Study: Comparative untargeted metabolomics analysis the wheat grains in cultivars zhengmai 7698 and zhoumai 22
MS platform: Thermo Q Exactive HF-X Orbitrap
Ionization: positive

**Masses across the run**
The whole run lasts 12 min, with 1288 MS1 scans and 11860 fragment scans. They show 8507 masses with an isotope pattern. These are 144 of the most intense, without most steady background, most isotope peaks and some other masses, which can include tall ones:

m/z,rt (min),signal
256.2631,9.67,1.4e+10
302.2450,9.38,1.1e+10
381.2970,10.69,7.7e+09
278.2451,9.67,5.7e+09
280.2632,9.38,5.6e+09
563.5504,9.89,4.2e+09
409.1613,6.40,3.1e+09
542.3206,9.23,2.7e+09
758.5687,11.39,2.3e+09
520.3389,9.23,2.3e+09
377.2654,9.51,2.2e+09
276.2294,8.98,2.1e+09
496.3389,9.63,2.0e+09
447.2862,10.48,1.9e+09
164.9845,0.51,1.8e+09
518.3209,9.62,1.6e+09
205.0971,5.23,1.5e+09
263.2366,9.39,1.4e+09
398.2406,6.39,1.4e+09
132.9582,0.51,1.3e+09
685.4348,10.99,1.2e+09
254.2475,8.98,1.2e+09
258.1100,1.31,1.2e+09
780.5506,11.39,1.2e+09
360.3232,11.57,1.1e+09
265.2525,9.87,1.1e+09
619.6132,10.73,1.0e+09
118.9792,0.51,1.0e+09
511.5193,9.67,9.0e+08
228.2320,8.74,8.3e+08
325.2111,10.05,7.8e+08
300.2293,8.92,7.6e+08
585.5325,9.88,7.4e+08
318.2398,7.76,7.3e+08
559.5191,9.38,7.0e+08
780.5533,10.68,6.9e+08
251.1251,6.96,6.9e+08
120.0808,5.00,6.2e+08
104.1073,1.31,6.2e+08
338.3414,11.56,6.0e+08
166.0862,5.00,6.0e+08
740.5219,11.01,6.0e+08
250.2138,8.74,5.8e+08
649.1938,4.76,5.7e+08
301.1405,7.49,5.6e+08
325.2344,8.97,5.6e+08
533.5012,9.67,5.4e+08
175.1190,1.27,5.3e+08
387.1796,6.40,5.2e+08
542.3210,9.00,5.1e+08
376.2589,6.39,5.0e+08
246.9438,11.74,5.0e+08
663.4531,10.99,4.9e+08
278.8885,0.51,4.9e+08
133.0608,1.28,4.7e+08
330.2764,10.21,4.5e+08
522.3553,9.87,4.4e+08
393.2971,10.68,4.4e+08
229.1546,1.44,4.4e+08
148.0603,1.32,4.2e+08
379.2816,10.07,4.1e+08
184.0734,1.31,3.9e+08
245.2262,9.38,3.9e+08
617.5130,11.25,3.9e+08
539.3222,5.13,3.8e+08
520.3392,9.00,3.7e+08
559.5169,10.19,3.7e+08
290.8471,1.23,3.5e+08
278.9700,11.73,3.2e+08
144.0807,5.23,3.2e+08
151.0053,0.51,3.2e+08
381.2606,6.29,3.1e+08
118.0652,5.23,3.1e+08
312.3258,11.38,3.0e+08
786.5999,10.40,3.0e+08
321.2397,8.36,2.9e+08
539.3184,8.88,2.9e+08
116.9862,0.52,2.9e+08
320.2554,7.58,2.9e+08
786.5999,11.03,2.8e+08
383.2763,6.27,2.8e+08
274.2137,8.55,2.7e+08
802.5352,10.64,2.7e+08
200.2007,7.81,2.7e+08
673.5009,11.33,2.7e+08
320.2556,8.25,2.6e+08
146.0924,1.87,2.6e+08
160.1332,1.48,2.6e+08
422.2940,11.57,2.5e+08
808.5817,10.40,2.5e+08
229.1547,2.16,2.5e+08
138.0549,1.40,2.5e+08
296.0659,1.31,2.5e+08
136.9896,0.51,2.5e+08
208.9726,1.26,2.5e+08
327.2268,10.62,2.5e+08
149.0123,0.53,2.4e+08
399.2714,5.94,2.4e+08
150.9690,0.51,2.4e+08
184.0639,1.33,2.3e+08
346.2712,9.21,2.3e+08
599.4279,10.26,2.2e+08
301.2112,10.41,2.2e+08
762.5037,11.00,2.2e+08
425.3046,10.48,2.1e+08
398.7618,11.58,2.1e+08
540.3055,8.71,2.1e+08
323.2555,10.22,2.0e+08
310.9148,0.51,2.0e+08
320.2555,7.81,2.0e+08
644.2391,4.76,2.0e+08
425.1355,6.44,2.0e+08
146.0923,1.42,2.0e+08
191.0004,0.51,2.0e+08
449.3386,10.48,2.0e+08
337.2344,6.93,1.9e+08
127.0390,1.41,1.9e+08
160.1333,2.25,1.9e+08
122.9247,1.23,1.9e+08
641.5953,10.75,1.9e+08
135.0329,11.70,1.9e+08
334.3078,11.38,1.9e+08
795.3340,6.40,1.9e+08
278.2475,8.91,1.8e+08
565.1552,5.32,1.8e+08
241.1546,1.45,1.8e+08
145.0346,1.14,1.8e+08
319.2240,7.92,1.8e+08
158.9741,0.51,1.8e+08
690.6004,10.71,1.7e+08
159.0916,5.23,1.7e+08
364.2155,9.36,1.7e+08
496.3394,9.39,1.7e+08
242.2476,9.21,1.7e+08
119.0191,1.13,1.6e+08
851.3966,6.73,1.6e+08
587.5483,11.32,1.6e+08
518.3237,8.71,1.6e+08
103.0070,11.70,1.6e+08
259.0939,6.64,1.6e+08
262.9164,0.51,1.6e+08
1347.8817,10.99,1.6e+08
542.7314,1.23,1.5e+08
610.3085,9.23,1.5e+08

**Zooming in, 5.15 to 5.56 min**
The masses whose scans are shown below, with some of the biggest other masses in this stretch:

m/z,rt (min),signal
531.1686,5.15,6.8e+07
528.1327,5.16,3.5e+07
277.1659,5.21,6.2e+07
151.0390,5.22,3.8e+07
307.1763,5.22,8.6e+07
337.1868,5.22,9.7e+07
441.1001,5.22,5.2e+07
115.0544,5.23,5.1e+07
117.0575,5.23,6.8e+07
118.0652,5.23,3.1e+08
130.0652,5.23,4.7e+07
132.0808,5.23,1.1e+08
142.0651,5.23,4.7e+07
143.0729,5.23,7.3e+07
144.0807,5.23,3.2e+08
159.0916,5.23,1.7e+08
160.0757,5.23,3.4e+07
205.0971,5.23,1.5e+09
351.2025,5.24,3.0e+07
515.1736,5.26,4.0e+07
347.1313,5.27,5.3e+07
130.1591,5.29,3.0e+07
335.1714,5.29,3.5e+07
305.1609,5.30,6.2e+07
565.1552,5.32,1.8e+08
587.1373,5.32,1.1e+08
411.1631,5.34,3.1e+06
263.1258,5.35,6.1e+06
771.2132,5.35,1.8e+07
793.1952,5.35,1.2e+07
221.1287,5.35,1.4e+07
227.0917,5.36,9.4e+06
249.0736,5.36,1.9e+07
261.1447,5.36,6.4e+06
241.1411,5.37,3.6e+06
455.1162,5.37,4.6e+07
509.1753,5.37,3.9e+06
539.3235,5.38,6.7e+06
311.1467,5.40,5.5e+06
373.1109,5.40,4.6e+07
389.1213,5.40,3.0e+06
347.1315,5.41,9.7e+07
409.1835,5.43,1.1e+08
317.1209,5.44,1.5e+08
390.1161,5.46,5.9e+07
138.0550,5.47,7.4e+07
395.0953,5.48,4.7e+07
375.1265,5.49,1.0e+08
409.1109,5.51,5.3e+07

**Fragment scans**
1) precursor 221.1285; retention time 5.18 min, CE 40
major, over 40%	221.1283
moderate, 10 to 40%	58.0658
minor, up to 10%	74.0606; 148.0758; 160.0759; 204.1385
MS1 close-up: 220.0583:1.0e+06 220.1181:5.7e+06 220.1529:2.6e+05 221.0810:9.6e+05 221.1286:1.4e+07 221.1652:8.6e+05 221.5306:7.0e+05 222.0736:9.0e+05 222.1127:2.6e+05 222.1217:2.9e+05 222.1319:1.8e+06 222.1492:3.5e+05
C12H17N2O2+; most likely C12H16N2O2 as [M+H]+. No structure assigned.
Possible structures for C12H16N2O2 [M+H]+ (probability):
  O=c1cccc2n1CC1CC2CN(CO)C1 0.46
  C[N+]1([O-])CC2CC(C1)c1cccc(=O)n1C2 0.03
  not listed 0.51
Peaks:
  221.1283 precursor
  160.0759 C10H10NO+ loss of C2H7NO
  148.0758 C9H10NO+ loss of C3H7NO
  74.0606 C3H8NO+ loss of C9H9NO
  58.0658 C3H8N+ loss of C9H9NO2

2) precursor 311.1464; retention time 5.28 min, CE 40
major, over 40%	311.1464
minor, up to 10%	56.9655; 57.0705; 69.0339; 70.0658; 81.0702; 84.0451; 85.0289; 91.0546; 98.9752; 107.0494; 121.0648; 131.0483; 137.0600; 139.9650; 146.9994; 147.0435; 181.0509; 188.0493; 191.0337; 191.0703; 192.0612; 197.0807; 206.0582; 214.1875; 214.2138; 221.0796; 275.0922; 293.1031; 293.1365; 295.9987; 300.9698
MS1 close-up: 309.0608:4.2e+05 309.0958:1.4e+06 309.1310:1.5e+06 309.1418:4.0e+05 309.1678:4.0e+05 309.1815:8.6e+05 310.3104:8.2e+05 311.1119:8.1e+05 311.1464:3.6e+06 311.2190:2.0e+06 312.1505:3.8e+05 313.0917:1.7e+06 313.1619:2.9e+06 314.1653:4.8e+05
Precursor loses H2O to 293.1365. Fragments with one fitting formula: 107.0494 C7H7O+, 91.0546 C7H7+, 85.0289 C4H5O2+, 84.0451 C4H6NO+, 81.0702 C6H9+, 70.0658 C4H8N+, 69.0339 C4H5O+, 57.0705 C4H9+. Often a marker: 70.0658 (proline immonium); isomers are possible. No formula scored well. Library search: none.

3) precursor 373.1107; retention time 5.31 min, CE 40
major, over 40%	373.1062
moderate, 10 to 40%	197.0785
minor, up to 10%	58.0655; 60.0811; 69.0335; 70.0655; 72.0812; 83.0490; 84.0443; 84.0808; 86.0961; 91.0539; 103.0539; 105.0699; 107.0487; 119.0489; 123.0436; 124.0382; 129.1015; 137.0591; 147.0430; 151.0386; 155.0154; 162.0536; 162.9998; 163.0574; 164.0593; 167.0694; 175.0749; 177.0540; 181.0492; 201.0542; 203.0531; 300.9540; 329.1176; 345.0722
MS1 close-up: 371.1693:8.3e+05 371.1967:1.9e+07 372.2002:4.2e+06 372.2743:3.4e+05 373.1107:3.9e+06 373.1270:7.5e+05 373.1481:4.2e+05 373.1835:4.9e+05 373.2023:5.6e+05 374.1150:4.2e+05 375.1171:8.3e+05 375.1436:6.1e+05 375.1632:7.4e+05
Precursor loses C6H8O6 to 197.0785. Fragments with one fitting formula: 105.0699 C8H9+, 103.0539 C8H7+, 91.0539 C7H7+, 86.0961 C5H12N+, 84.0808 C5H10N+, 84.0443 C4H6NO+, 72.0812 C4H10N+, 70.0655 C4H8N+, 60.0811 C3H10N+, 58.0655 C3H8N+. No formula scored well. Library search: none.

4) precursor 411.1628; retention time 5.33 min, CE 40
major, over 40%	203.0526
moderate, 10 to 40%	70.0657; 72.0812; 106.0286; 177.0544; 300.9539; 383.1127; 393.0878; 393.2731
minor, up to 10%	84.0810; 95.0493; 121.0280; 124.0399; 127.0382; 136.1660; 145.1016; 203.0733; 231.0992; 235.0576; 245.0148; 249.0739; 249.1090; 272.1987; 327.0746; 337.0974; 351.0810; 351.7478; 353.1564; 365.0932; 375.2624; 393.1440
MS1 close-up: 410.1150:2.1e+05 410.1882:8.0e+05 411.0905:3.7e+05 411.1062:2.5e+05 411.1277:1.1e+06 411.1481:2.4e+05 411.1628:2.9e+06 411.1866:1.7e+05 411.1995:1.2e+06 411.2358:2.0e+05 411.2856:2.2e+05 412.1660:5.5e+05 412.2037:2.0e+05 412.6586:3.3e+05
Fragments with one fitting formula: 145.1016 C11H13+, 124.0399 C6H6NO2+, 95.0493 C6H7O+, 84.0810 C5H10N+, 72.0812 C4H10N+, 70.0657 C4H8N+. Often a marker: 70.0657 (proline immonium); isomers are possible. No formula scored well. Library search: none. The spectrum may be mixed.

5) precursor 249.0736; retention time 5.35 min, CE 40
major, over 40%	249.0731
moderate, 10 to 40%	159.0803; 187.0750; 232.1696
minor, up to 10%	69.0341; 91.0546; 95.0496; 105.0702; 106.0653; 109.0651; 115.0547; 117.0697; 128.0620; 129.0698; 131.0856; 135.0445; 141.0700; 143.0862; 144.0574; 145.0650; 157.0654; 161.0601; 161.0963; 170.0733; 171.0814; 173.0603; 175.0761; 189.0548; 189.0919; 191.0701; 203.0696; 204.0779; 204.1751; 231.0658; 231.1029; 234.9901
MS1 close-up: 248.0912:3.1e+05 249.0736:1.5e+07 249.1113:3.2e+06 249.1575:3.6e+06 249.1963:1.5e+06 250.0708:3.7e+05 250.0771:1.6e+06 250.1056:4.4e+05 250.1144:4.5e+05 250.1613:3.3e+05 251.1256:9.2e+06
The ion is C11H14NaO5+. Another ion of the same compound would help confirm this.
Peaks:
  249.0731 precursor
  191.0701 C11H11O3+
  189.0548 C11H9O3+
  175.0761 C11H11O2+
  173.0603 C11H9O2+
  161.0601 C10H9O2+
  157.0654 C11H9O+
  145.0650 C10H9O+
  144.0574 C10H8O+•
  135.0445 C8H7O2+ loss of C3H7NaO3
  131.0856 C10H11+ loss of CH3NaO5
  129.0698 C10H9+
  128.0620 C10H8+•
  117.0697 C9H9+ loss of C2H5NaO5
  115.0547 C9H7+
  109.0651 C7H9O+ loss of C4H5NaO4
  105.0702 C8H9+ loss of C3H5NaO5
  95.0496 C6H7O+ loss of C5H7NaO4
  91.0546 C7H7+ loss of C4H7NaO5
  69.0341 C4H5O+ loss of C7H9NaO4

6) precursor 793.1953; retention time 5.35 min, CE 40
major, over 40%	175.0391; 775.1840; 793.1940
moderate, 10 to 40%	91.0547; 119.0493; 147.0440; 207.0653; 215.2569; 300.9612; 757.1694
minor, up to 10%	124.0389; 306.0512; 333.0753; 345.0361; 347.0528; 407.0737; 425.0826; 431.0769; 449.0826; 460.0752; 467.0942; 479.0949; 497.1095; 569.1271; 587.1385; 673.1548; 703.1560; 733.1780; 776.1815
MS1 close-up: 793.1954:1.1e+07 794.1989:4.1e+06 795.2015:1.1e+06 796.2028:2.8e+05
Tentatively COc1cc(C=CC(=O)OC2C(c3c(O)c(C4OCC(O)C(O)C4O)c(O)c4c(=O)cc(-c5ccc(O)cc5)oc34)OC(CO)C(O)C2O)cc(OC)c1O or a related isomer (C37H38O18, [M+Na]+). Likely class: Flavonoids.
Peaks:
  793.1940 precursor
  775.1840 C37H36NaO17+ loss of H2O
  569.1271 C26H26NaO13+
  497.1095 C25H21O11+
  479.0949 C23H20NaO10+
  467.0942 C22H20NaO10+
  407.0737 C20H16NaO8+
  347.0528 C18H12NaO6+
  207.0653 C11H11O4+
  175.0391 C10H7O3+
  147.0440 C9H7O2+
  119.0493 C8H7O+
  91.0547 C7H7+

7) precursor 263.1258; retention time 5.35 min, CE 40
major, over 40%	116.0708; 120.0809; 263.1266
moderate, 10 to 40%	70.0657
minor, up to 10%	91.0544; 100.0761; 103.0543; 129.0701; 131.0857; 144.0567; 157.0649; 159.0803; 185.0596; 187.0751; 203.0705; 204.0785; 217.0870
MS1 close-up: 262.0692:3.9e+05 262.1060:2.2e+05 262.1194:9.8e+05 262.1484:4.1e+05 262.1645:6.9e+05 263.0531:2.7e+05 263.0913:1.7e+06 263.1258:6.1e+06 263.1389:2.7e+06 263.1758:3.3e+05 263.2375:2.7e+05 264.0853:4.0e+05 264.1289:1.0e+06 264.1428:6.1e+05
Fragments with one fitting formula: 120.0809 C8H10N+, 116.0708 C5H10NO2+, 100.0761 C5H10NO+, 70.0657 C4H8N+. Often a marker: 120.0809 (phenylalanine immonium), 70.0657 (proline immonium); isomers are possible. No formula scored well. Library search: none.

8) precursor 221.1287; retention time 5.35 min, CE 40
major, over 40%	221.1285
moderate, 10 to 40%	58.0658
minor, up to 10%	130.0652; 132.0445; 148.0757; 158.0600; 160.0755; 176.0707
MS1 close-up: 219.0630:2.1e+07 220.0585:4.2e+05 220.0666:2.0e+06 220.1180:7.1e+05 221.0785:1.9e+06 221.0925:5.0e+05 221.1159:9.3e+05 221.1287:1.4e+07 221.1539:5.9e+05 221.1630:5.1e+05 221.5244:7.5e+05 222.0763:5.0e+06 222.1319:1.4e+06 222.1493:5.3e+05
C12H17N2O2+; most likely C12H16N2O2 as [M+H]+. No structure assigned.
Possible structures for C12H16N2O2 [M+H]+ (probability):
  O=c1cccc2n1CC1CC2CN(CO)C1 0.46
  C[N+]1([O-])CC2CC(C1)c1cccc(=O)n1C2 0.03
  not listed 0.51
Peaks:
  221.1285 precursor
  176.0707 C10H10NO2+ loss of C2H7N
  160.0755 C10H10NO+ loss of C2H7NO
  158.0600 C10H8NO+
  148.0757 C9H10NO+ loss of C3H7NO
  132.0445 C8H6NO+ loss of C4H11NO
  130.0652 C9H8N+ loss of C3H9NO2
  58.0658 C3H8N+ loss of C9H9NO2

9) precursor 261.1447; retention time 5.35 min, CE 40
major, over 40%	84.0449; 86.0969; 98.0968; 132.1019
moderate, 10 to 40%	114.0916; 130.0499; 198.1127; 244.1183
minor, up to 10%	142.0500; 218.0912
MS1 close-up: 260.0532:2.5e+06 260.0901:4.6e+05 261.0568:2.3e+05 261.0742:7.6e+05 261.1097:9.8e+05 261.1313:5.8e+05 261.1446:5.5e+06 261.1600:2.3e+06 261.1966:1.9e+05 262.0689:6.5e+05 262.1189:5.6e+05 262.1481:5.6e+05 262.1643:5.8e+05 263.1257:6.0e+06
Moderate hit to gamma-Glutamylleucine, CC(C)CC(NC(=O)CCC(N)C(=O)O)C(=O)O; C11H20N2O5 as [M+H]+. The formula is firmer than the structure.
Peaks:
  244.1183 C11H18NO5+ loss of NH3
  198.1127 C10H16NO3+ loss of CH5NO2
  142.0500 C6H8NO3+ loss of C5H13NO2
  132.1019 C6H14NO2+ loss of C5H7NO3
  130.0499 C5H8NO3+ loss of C6H13NO2
  86.0969 C5H12N+ loss of C6H9NO5
  84.0449 C4H6NO+ loss of C7H15NO4

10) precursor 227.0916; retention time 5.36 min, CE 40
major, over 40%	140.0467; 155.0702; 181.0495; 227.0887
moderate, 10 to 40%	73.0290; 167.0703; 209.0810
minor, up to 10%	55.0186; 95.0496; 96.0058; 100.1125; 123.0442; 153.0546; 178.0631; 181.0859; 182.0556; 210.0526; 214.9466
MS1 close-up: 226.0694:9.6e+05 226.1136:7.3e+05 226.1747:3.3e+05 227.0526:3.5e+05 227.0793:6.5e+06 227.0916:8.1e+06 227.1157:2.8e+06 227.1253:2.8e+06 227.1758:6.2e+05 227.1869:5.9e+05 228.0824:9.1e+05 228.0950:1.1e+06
[M+H]+ of C11H14O5, probably COc1cc(C(=O)CCO)cc(OC)c1O. The spectrum may be mixed.
Possible structures for C11H14O5 [M+H]+ (probability):
  COc1cc(C(=O)CCO)cc(OC)c1O 0.71
  not listed 0.29
Peaks:
  209.0810 C11H13O4+ loss of H2O
  181.0859 C10H13O3+ loss of CH2O2
  181.0495 C9H9O4+ loss of C2H6O
  167.0703 C9H11O3+ loss of C2H4O2
  155.0702 C8H11O3+ from *c1cc(OC)c(O)c(OC)c1
  153.0546 C8H9O3+ from *c1cc(OC)c(O)c(OC)c1
  140.0467 C7H8O3+•
  123.0442 C7H7O2+ loss of C4H8O3
  95.0496 C6H7O+ loss of C5H8O4
  73.0290 C3H5O2+ loss of C8H10O3
  55.0186 C3H3O+ loss of C8H12O4

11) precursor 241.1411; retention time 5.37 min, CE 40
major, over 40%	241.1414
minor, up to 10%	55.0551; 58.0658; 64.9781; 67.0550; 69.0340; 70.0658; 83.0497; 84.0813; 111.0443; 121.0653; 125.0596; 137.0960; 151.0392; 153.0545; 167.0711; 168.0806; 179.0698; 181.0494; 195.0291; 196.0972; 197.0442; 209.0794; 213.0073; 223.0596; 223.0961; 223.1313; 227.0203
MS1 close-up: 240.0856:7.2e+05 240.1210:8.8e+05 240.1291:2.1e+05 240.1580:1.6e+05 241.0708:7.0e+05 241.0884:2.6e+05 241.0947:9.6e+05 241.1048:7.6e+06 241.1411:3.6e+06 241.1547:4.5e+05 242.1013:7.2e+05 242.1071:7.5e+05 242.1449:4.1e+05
Fragments with one fitting formula: 84.0813 C5H10N+, 70.0658 C4H8N+, 58.0658 C3H8N+, 55.0551 C4H7+. Often a marker: 84.0813 (lysine or pipecolate immonium), 70.0658 (proline immonium); isomers are possible. No formula scored well. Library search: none. The spectrum may be mixed.

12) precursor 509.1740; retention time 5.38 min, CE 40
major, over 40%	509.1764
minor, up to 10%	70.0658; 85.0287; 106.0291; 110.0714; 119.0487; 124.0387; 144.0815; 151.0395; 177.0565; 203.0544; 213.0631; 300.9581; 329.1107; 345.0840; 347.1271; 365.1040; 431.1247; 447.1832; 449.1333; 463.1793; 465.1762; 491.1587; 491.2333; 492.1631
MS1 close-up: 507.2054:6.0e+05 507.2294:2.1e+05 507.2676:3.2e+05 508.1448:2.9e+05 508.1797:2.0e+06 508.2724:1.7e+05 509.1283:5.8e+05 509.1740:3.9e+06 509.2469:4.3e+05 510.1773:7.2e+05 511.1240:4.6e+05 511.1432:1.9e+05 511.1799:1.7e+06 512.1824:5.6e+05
Precursor loses C6H12O6 to 329.1107. Fragments with one fitting formula: 144.0815 C10H10N+, 110.0714 C5H8N3+, 85.0287 C4H5O2+, 70.0658 C4H8N+. Often a marker: 70.0658 (proline immonium); isomers are possible. No formula scored well. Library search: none.

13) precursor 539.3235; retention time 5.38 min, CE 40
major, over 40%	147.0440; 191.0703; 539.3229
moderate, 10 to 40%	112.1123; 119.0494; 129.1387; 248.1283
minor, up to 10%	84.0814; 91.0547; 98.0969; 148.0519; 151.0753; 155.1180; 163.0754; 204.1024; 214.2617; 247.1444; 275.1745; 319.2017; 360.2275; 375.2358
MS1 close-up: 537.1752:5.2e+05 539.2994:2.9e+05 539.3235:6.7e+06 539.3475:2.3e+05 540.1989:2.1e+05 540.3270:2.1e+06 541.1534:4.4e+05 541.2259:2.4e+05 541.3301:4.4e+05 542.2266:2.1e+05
C30H43N4O5+; most likely C30H42N4O5 as [M+H]+. No structure assigned.
Possible structures for C30H42N4O5 [M+H]+ (probability):
  COc1ccc(C=CC(=O)N2CCCCNCCCNC(c3ccc(O)cc3)CC(=O)NCCC2)cc1OC (in silico) 0.13
  not listed 0.87
Peaks:
  539.3229 precursor
  360.2275 C20H30N3O3+ loss of C10H13NO2
  319.2017 C18H27N2O3+
  248.1283 C14H18NO3+
  247.1444 C14H19N2O2+
  204.1024 C12H14NO2+
  191.0703 C11H11O3+
  163.0754 C10H11O2+
  155.1180 C8H15N2O+
  151.0753 C9H11O2+
  147.0440 C9H7O2+
  129.1387 C7H17N2+
  119.0494 C8H7O+
  112.1123 C7H14N+
  98.0969 C6H12N+
  91.0547 C7H7+
  84.0814 C5H10N+

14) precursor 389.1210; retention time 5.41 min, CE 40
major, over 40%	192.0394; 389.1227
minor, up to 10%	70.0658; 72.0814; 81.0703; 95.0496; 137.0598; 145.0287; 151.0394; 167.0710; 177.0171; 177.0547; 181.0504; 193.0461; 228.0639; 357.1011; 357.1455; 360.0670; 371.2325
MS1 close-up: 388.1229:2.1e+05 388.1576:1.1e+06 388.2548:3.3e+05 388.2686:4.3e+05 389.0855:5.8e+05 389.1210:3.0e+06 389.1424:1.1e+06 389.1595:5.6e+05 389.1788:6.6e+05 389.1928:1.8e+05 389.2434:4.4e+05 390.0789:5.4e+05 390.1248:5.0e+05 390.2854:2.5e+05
Fragments with one fitting formula: 70.0658 C4H8N+. No formula scored well. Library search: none. The spectrum may be mixed.

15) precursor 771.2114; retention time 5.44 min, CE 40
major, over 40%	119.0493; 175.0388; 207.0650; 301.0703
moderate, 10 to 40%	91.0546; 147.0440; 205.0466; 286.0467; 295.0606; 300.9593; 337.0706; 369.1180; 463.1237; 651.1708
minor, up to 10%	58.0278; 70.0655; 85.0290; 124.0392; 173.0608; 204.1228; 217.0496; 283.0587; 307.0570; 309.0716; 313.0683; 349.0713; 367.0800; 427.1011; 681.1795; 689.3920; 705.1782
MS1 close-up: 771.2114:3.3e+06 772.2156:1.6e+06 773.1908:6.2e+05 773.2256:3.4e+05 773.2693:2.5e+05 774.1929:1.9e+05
Comes out with scan 6, and the two masses fit one molecule, C37H38O18, as [M+Na]+ there and [M+H]+ here. That would make the ion C37H39O18+.
Peaks:
  651.1708 C33H31O14+ loss of C4H8O4
  463.1237 C22H23O11+
  369.1180 C17H21O9+
  349.0713 C20H13O6+
  337.0706 C19H13O6+
  301.0703 C16H13O6+
  295.0606 C17H11O5+
  286.0467 C15H10O6+•
  217.0496 C12H9O4+
  207.0650 C11H11O4+
  175.0388 C10H7O3+
  173.0608 C11H9O2+
  147.0440 C9H7O2+
  119.0493 C8H7O+
  91.0546 C7H7+
  85.0290 C4H5O2+

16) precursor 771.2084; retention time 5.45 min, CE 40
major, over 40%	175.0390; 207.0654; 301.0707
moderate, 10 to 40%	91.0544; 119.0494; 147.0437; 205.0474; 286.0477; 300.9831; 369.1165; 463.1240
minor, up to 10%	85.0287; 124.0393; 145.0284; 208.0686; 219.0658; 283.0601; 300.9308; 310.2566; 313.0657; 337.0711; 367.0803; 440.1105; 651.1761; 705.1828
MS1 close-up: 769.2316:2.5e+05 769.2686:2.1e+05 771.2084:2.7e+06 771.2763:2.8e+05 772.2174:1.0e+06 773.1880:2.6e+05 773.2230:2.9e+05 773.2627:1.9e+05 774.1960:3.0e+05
Elutes with scan 6, and the two masses fit one molecule, C37H38O18, as [M+Na]+ there and [M+H]+ here. Going by this scan only: Fragments with one fitting formula: 91.0544 C7H7+, 85.0287 C4H5O2+. Often a marker: 91.0544 (benzyl or tropylium); isomers are possible. No formula scored well. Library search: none.

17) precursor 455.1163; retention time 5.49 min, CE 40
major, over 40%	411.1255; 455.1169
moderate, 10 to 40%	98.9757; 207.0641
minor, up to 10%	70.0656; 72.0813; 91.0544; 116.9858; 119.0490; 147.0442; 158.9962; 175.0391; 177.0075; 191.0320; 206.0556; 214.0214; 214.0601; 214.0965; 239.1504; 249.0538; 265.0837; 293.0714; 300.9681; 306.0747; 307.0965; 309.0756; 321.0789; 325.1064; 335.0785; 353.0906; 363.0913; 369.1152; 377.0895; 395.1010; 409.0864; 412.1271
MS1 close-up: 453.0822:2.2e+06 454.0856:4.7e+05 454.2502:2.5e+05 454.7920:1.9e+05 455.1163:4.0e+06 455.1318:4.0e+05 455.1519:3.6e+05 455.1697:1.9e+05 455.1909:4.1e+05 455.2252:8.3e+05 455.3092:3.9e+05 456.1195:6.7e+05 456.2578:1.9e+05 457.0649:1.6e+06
Fragments with one fitting formula: 91.0544 C7H7+, 72.0813 C4H10N+, 70.0656 C4H8N+. No formula scored well. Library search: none.

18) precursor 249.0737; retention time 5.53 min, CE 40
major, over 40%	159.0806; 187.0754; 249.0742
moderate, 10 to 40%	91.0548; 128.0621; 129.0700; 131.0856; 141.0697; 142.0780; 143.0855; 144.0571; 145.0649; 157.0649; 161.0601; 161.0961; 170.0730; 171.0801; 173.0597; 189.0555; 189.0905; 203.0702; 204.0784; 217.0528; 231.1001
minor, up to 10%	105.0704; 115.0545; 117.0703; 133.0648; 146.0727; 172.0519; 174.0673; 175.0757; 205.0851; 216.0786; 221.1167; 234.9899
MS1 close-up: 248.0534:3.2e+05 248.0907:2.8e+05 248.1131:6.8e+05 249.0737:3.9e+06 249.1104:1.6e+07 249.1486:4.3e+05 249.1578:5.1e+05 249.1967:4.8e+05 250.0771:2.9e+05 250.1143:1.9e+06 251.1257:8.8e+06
Elutes with scan 10, and together they fit one molecule, C11H14O5, as [M+H]+ there and [M+Na]+ here. The ion is then C11H14NaO5+.
Peaks:
  249.0742 precursor
  189.0555 C11H9O3+
  175.0757 C11H11O2+
  174.0673 C11H10O2+•
  173.0597 C11H9O2+
  172.0519 C11H8O2+•
  161.0601 C10H9O2+
  157.0649 C11H9O+
  146.0727 C10H10O+•
  145.0649 C10H9O+
  144.0571 C10H8O+•
  133.0648 C9H9O+ loss of C2H5NaO4
  131.0856 C10H11+ loss of CH3NaO5
  129.0700 C10H9+
  128.0621 C10H8+•
  117.0703 C9H9+ loss of C2H5NaO5
  115.0545 C9H7+
  105.0704 C8H9+ loss of C3H5NaO5
  91.0548 C7H7+ loss of C4H7NaO5

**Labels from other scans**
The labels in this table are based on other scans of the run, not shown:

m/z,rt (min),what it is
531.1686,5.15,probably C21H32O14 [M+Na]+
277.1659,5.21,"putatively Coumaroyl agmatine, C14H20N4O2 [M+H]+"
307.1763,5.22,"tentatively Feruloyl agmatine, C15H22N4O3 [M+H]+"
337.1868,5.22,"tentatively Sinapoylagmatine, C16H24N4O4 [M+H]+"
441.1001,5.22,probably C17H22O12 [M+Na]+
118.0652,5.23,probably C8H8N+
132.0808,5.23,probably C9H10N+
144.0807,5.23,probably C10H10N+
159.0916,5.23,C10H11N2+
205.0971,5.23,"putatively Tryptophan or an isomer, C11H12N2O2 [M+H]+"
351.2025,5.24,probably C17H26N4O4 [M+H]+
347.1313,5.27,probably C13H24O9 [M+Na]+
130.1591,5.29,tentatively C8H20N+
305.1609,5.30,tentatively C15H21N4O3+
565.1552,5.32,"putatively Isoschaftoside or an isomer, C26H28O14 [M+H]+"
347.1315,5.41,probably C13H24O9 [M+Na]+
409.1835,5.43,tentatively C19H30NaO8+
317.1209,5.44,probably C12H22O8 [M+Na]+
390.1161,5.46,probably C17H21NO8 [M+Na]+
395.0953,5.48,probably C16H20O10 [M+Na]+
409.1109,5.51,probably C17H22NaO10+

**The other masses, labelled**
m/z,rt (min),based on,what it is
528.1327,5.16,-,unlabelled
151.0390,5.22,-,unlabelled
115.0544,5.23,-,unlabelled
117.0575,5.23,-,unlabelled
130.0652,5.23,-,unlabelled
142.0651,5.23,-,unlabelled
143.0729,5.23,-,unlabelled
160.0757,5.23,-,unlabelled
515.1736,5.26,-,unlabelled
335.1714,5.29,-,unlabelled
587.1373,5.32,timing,probably [M+Na]+ of the molecule that gives 565.1552 (putatively Isoschaftoside or an isomer)
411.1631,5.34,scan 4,unlabelled
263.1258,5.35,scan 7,unlabelled
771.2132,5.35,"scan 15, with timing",probably [M+H]+ of the molecule that gives 793.1952 (C37H38O18)
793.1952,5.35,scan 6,"tentatively COc1cc(C=CC(=O)OC2C(c3c(O)c(C4OCC(O)C(O)C4O)c(O)c4c(=O)cc(-c5ccc(O)cc5)oc34)OC(CO)C(O)C2O)cc(OC)c1O or an isomer, C37H38O18 [M+Na]+"
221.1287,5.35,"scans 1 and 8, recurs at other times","probably C12H16N2O2 [M+H]+ (perhaps background, or a peak's tail)"
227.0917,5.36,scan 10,"likely COc1cc(C(=O)CCO)cc(OC)c1O, C11H14O5 [M+H]+ (the spectrum may be mixed)"
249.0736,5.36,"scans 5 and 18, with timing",probably [M+Na]+ of the molecule that gives 227.0917 (likely COc1cc(C(=O)CCO)cc(OC)c1O)
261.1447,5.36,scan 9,"tentatively gamma-Glutamylleucine or an isomer, C11H20N2O5 [M+H]+"
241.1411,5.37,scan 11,unlabelled
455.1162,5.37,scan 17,unlabelled
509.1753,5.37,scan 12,unlabelled
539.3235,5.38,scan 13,probably C30H42N4O5 [M+H]+
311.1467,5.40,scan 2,unlabelled
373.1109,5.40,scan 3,unlabelled
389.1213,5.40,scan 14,unlabelled
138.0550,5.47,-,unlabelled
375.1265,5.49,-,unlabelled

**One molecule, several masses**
- At 5.32 min, 2 masses probably come from one molecule, putatively Isoschaftoside or an isomer (C26H28O14): 565.1552 [M+H]+ and 587.1373 [M+Na]+.
- At 5.35 min, 2 masses probably come from one molecule, tentatively COc1cc(C=CC(=O)OC2C(c3c(O)c(C4OCC(O)C(O)C4O)c(O)c4c(=O)cc(-c5ccc(O)cc5)oc34)OC(CO)C(O)C2O)cc(OC)c1O or an isomer (C37H38O18): 793.1952 [M+Na]+ and 771.2132 [M+H]+.
- At 5.36 min, 2 masses probably come from one molecule, likely COc1cc(C(=O)CCO)cc(OC)c1O (C11H14O5): 227.0917 [M+H]+ and 249.0736 [M+Na]+.